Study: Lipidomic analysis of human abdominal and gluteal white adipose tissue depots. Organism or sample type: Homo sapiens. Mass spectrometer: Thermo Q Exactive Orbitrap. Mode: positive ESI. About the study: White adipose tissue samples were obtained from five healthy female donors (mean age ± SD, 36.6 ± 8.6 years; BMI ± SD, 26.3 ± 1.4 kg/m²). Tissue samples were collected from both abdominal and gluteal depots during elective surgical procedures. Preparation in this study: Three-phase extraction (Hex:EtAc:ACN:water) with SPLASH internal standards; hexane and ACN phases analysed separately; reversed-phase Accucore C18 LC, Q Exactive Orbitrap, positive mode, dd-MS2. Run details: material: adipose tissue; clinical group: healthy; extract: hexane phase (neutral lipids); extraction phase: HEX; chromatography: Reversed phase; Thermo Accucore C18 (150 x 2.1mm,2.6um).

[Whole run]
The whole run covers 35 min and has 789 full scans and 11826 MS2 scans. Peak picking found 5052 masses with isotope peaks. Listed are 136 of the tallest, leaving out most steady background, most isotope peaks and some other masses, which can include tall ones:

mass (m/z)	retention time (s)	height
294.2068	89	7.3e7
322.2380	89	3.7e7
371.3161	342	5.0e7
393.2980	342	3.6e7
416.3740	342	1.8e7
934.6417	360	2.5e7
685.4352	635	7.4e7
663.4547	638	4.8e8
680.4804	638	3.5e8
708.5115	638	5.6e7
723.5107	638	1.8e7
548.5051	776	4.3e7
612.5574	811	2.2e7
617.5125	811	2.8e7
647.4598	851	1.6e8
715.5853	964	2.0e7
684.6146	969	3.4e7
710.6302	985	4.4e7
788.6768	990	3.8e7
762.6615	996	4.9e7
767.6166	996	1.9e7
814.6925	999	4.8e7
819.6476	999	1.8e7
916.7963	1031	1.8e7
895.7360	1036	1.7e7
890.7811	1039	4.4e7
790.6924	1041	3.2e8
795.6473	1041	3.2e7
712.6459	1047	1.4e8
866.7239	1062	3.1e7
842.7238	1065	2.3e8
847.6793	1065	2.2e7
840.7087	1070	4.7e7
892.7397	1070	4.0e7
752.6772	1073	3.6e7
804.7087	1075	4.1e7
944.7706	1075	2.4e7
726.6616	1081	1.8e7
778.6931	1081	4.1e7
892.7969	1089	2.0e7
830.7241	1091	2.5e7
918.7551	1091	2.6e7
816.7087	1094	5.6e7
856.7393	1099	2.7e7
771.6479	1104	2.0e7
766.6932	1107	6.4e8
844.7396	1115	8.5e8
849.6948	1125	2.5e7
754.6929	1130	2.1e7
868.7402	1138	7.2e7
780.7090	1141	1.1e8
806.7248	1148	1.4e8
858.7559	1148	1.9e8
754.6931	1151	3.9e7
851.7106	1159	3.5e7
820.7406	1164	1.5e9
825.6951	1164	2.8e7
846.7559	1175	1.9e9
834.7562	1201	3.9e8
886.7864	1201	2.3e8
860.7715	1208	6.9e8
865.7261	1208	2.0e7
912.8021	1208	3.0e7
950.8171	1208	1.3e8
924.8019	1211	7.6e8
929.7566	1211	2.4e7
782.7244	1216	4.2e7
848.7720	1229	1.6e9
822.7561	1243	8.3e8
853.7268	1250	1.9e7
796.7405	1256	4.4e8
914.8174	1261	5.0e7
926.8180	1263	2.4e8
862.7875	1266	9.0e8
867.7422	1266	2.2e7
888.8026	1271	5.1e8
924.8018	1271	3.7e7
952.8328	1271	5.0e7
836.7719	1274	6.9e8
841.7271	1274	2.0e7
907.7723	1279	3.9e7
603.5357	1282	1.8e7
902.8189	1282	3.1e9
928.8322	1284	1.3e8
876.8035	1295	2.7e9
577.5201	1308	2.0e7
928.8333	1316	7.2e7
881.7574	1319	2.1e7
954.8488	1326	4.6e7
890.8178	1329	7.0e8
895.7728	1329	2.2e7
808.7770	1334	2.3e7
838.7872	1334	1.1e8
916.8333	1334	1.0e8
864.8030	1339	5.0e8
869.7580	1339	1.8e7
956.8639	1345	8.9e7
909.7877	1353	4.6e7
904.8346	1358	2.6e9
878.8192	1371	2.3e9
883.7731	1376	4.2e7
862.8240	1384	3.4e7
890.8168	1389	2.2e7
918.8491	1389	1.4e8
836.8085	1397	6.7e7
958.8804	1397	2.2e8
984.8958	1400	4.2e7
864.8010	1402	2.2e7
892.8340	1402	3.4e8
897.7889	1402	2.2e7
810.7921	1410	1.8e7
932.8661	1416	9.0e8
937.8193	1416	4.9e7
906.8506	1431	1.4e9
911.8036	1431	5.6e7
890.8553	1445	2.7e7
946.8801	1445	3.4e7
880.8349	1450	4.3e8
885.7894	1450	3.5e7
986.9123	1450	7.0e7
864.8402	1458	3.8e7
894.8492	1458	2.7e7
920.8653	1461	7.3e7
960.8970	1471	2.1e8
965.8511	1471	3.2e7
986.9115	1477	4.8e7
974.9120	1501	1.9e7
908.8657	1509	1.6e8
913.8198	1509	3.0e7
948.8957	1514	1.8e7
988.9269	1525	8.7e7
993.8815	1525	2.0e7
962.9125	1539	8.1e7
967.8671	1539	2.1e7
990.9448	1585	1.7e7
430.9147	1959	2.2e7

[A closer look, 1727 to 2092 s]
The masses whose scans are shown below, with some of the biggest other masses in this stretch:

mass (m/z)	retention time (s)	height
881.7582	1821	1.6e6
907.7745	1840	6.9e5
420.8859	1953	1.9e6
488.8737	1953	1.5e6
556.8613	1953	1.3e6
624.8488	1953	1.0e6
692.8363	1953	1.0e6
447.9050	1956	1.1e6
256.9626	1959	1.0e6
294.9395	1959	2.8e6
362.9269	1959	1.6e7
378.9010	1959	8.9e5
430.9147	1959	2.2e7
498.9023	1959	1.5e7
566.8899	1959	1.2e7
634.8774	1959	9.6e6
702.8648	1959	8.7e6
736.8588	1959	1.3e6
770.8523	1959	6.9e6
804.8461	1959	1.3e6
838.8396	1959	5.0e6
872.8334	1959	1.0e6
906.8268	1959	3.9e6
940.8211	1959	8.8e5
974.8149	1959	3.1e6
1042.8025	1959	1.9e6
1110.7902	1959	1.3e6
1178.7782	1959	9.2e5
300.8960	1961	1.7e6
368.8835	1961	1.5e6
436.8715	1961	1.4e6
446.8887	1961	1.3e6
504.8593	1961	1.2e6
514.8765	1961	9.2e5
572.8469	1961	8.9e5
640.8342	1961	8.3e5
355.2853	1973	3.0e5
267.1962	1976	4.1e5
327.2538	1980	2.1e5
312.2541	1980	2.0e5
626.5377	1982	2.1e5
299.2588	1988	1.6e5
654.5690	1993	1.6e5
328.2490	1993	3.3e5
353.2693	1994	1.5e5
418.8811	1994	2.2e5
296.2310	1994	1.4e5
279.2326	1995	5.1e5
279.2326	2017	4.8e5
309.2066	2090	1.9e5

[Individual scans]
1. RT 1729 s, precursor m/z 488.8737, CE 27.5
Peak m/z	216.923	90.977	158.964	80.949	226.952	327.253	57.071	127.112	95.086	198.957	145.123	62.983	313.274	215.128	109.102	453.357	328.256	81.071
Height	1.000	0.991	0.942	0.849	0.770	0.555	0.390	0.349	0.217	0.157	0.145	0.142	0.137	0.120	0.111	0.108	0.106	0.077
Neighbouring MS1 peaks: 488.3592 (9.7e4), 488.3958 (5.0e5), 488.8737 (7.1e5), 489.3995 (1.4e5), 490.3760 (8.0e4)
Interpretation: Likely inorganic or metal-containing ion.

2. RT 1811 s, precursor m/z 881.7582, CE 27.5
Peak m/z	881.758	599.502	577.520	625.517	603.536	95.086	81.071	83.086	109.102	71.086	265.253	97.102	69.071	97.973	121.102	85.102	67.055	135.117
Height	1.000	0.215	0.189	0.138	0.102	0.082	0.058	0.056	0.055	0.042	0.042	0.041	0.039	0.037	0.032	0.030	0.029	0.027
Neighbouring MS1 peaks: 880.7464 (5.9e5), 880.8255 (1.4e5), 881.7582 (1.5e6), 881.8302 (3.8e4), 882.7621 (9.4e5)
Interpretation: C55H102NaO6+; most likely C55H102O6 as [M+Na]+. No structure assigned.

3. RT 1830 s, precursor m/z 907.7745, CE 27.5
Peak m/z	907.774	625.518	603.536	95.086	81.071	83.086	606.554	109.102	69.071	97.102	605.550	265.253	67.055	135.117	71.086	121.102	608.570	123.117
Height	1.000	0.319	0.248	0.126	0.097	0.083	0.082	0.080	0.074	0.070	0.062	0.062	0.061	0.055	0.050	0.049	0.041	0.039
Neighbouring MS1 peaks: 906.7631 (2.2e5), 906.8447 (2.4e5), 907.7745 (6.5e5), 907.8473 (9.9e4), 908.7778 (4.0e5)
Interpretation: C57H104NaO6+; most likely C57H104O6 as [M+Na]+. No structure assigned.

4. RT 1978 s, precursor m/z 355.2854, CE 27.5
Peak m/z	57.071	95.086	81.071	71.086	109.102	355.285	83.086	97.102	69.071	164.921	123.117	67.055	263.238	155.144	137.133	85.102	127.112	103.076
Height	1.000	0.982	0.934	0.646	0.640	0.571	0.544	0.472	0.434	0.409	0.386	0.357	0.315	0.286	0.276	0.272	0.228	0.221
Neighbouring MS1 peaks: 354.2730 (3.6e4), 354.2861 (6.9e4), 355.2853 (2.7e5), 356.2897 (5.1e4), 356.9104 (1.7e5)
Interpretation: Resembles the [M+H-H2O]+ spectrum of MG 16:1 (m/z 311.2581); the precursor differs by +C2H4O. That gives C21H39O4+. The formula is firmer than the structure.

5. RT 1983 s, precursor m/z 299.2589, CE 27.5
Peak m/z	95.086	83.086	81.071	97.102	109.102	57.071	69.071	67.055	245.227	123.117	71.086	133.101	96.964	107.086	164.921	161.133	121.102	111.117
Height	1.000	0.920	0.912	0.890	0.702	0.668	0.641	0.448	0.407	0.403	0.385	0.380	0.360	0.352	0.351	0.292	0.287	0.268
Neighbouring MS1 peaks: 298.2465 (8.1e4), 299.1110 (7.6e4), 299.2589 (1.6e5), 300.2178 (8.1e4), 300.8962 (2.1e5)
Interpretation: Composition C18H35O3+; not identified further.

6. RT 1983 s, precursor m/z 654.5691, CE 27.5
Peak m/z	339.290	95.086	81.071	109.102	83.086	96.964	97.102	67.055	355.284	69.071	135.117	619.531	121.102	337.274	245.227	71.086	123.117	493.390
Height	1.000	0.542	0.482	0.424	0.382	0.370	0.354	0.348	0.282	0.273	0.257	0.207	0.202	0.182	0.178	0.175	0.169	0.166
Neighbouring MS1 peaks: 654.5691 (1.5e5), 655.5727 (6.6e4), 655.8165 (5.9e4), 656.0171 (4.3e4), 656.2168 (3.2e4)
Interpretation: Best ion formula, uncertain: C39H76NO6+.

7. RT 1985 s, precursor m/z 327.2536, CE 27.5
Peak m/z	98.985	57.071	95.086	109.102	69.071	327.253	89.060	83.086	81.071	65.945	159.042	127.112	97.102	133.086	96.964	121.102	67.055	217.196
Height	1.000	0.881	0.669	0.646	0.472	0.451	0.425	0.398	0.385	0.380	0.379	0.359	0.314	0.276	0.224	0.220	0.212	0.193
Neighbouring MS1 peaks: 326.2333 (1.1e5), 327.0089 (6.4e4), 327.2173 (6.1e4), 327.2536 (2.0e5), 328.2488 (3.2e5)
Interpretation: Best ion formula, uncertain: C19H35O4+. May be an in-source fragment. The spectrum may be mixed.

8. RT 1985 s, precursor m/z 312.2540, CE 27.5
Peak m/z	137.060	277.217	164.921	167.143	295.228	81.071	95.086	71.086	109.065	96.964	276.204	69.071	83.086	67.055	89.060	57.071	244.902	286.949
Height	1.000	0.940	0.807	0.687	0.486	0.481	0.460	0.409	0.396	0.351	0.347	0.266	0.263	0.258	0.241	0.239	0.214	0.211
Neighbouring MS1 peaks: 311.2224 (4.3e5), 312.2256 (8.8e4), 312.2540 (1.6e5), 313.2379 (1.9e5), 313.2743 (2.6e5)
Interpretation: C18H34NO3+; most likely C18H30O3 as [M+NH4]+. No structure assigned. The spectrum may be mixed.
Ranked candidates for C18H30O3 [M+NH4]+:
- 6-(5-octylfuran-2-yl)hexanoic acid, CCCCCCCCc1ccc(CCCCCC(=O)O)o1, p=15%
- 3,4-Dimethyl-5-pentyl-2-furanheptanoic acid, CCCCCc1oc(CCCCCCC(=O)O)c(C)c1C, p=4%
- CCCCCCCc1oc(CCCCC(=O)O)c(C)c1C (in silico), p=3%
- something else, p=78%

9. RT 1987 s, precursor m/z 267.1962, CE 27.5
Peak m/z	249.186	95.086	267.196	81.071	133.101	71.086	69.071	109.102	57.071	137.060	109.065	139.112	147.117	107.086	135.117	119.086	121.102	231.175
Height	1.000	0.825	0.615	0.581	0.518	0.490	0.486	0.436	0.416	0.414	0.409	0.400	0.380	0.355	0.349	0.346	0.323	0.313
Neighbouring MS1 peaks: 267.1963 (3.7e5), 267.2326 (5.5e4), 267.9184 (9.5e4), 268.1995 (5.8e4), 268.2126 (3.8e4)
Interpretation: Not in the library, but it fragments like FA 18:3;O offset by -28.0313 = -C2H4. Formula C16H26O3, [M+H]+. Treat the relationship as a lead only.

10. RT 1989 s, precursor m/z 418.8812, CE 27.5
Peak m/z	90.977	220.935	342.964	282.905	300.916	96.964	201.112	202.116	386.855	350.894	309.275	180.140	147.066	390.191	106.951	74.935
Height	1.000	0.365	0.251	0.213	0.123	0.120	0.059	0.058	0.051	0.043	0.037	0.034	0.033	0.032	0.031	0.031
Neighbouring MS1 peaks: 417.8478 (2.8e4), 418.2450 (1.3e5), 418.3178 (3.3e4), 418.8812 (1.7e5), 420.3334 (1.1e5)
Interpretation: Likely inorganic or metal-containing ion.

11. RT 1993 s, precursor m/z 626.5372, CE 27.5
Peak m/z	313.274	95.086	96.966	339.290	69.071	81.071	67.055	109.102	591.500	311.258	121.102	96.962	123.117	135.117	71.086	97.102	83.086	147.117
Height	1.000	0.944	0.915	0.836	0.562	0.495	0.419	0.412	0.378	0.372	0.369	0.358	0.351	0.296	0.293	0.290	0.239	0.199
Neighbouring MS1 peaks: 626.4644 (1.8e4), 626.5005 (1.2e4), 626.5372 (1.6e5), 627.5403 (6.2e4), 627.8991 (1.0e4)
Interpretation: Composition C37H72NO6+; not identified further.

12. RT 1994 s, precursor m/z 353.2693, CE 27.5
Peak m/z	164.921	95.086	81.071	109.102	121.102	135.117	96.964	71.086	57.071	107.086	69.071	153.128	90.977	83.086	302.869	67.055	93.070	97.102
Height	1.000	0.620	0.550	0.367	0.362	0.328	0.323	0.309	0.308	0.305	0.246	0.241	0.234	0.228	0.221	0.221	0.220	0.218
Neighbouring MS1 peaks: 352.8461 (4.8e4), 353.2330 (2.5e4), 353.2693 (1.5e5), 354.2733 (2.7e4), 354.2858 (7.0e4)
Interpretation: Best ion formula, uncertain: C21H37O4+.

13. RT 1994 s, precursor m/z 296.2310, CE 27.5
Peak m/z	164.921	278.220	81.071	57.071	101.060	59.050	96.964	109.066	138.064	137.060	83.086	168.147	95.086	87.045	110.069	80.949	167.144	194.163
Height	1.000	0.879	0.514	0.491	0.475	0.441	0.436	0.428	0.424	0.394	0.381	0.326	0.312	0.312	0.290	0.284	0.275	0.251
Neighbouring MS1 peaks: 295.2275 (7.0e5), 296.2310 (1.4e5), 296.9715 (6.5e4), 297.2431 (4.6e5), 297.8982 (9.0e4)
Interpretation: Composition C18H31O3+; not identified further. The selected precursor is its M+1 isotope peak.

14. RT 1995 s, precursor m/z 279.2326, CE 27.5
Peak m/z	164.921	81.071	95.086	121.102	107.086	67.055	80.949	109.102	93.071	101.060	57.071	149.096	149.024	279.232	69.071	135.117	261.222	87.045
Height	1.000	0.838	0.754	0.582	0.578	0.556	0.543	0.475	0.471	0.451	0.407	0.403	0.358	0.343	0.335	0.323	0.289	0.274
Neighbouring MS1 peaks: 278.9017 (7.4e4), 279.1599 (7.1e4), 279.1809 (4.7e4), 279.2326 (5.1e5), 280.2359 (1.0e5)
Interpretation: Best ion formula, uncertain: C18H31O2+.

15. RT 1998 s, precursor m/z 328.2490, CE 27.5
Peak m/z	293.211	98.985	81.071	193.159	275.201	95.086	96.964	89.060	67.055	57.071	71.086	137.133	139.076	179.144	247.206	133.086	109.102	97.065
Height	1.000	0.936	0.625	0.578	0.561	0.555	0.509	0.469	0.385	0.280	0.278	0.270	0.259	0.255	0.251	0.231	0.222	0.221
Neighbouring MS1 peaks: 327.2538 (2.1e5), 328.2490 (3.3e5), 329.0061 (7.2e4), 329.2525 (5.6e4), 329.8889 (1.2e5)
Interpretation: C18H34NO4+; most likely C18H30O4 as [M+NH4]+. No structure assigned.

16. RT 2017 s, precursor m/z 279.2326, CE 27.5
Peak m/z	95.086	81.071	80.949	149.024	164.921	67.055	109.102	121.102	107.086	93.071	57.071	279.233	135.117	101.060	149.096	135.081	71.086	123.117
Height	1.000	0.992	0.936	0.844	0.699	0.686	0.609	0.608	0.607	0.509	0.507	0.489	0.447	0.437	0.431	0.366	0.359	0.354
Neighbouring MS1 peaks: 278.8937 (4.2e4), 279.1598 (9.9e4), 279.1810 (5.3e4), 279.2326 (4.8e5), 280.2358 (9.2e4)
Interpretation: Composition C18H31O2+; not identified further.

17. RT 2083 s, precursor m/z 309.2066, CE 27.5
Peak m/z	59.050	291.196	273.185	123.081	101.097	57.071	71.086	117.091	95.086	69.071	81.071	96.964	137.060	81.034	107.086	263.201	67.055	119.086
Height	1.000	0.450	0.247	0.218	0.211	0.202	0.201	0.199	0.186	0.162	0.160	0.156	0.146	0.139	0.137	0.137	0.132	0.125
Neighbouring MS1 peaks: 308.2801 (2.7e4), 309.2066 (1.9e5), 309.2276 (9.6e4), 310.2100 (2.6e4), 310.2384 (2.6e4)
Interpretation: Composition C18H29O4+; not identified further.

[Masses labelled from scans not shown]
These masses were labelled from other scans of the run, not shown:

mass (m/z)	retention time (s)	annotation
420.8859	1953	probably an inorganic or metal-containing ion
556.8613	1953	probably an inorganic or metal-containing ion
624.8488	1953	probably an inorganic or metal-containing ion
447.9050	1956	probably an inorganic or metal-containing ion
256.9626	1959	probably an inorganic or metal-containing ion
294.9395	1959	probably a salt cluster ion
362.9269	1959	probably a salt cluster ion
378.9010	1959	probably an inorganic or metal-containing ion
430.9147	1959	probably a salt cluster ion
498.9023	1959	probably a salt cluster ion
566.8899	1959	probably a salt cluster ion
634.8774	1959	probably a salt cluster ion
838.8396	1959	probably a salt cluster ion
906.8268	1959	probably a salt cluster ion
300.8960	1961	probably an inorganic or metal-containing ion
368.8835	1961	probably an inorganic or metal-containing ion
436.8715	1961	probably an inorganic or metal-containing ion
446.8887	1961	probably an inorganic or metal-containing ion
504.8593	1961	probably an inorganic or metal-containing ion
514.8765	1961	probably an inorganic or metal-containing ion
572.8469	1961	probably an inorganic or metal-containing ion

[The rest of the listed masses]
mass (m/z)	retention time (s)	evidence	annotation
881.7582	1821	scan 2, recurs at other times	probably C55H102O6 [M+Na]+ (perhaps background, or a peak's tail)
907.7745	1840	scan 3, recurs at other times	probably C57H104O6 [M+Na]+ (perhaps background, or a peak's tail)
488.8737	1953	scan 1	probably an inorganic or metal-containing ion
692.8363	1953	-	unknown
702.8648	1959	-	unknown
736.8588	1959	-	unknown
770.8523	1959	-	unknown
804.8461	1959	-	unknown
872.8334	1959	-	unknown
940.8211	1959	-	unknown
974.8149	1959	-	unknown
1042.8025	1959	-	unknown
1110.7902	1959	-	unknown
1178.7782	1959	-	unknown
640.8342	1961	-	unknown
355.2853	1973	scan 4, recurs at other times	C21H39O4+ (perhaps background, or a peak's tail)
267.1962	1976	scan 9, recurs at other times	probably C16H26O3 [M+H]+ (perhaps background, or a peak's tail)
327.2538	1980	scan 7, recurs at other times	tentatively C19H35O4+ (the spectrum may be mixed) (perhaps background, or a peak's tail)
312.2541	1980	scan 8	probably C18H30O3 [M+NH4]+ (the spectrum may be mixed)
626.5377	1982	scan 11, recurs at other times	C37H72NO6+ (perhaps background, or a peak's tail)
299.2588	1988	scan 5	C18H35O3+
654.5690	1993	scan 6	tentatively C39H76NO6+
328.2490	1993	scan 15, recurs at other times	probably C18H30O4 [M+NH4]+ (perhaps background, or a peak's tail)
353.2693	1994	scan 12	tentatively C21H37O4+
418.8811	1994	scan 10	probably an inorganic or metal-containing ion
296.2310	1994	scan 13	perhaps an isotope peak of C18H31O3+
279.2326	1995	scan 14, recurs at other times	tentatively C18H31O2+ (perhaps background, or a peak's tail)
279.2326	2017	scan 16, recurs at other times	C18H31O2+ (perhaps background, or a peak's tail)
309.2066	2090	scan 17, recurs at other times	C18H29O4+ (perhaps background, or a peak's tail)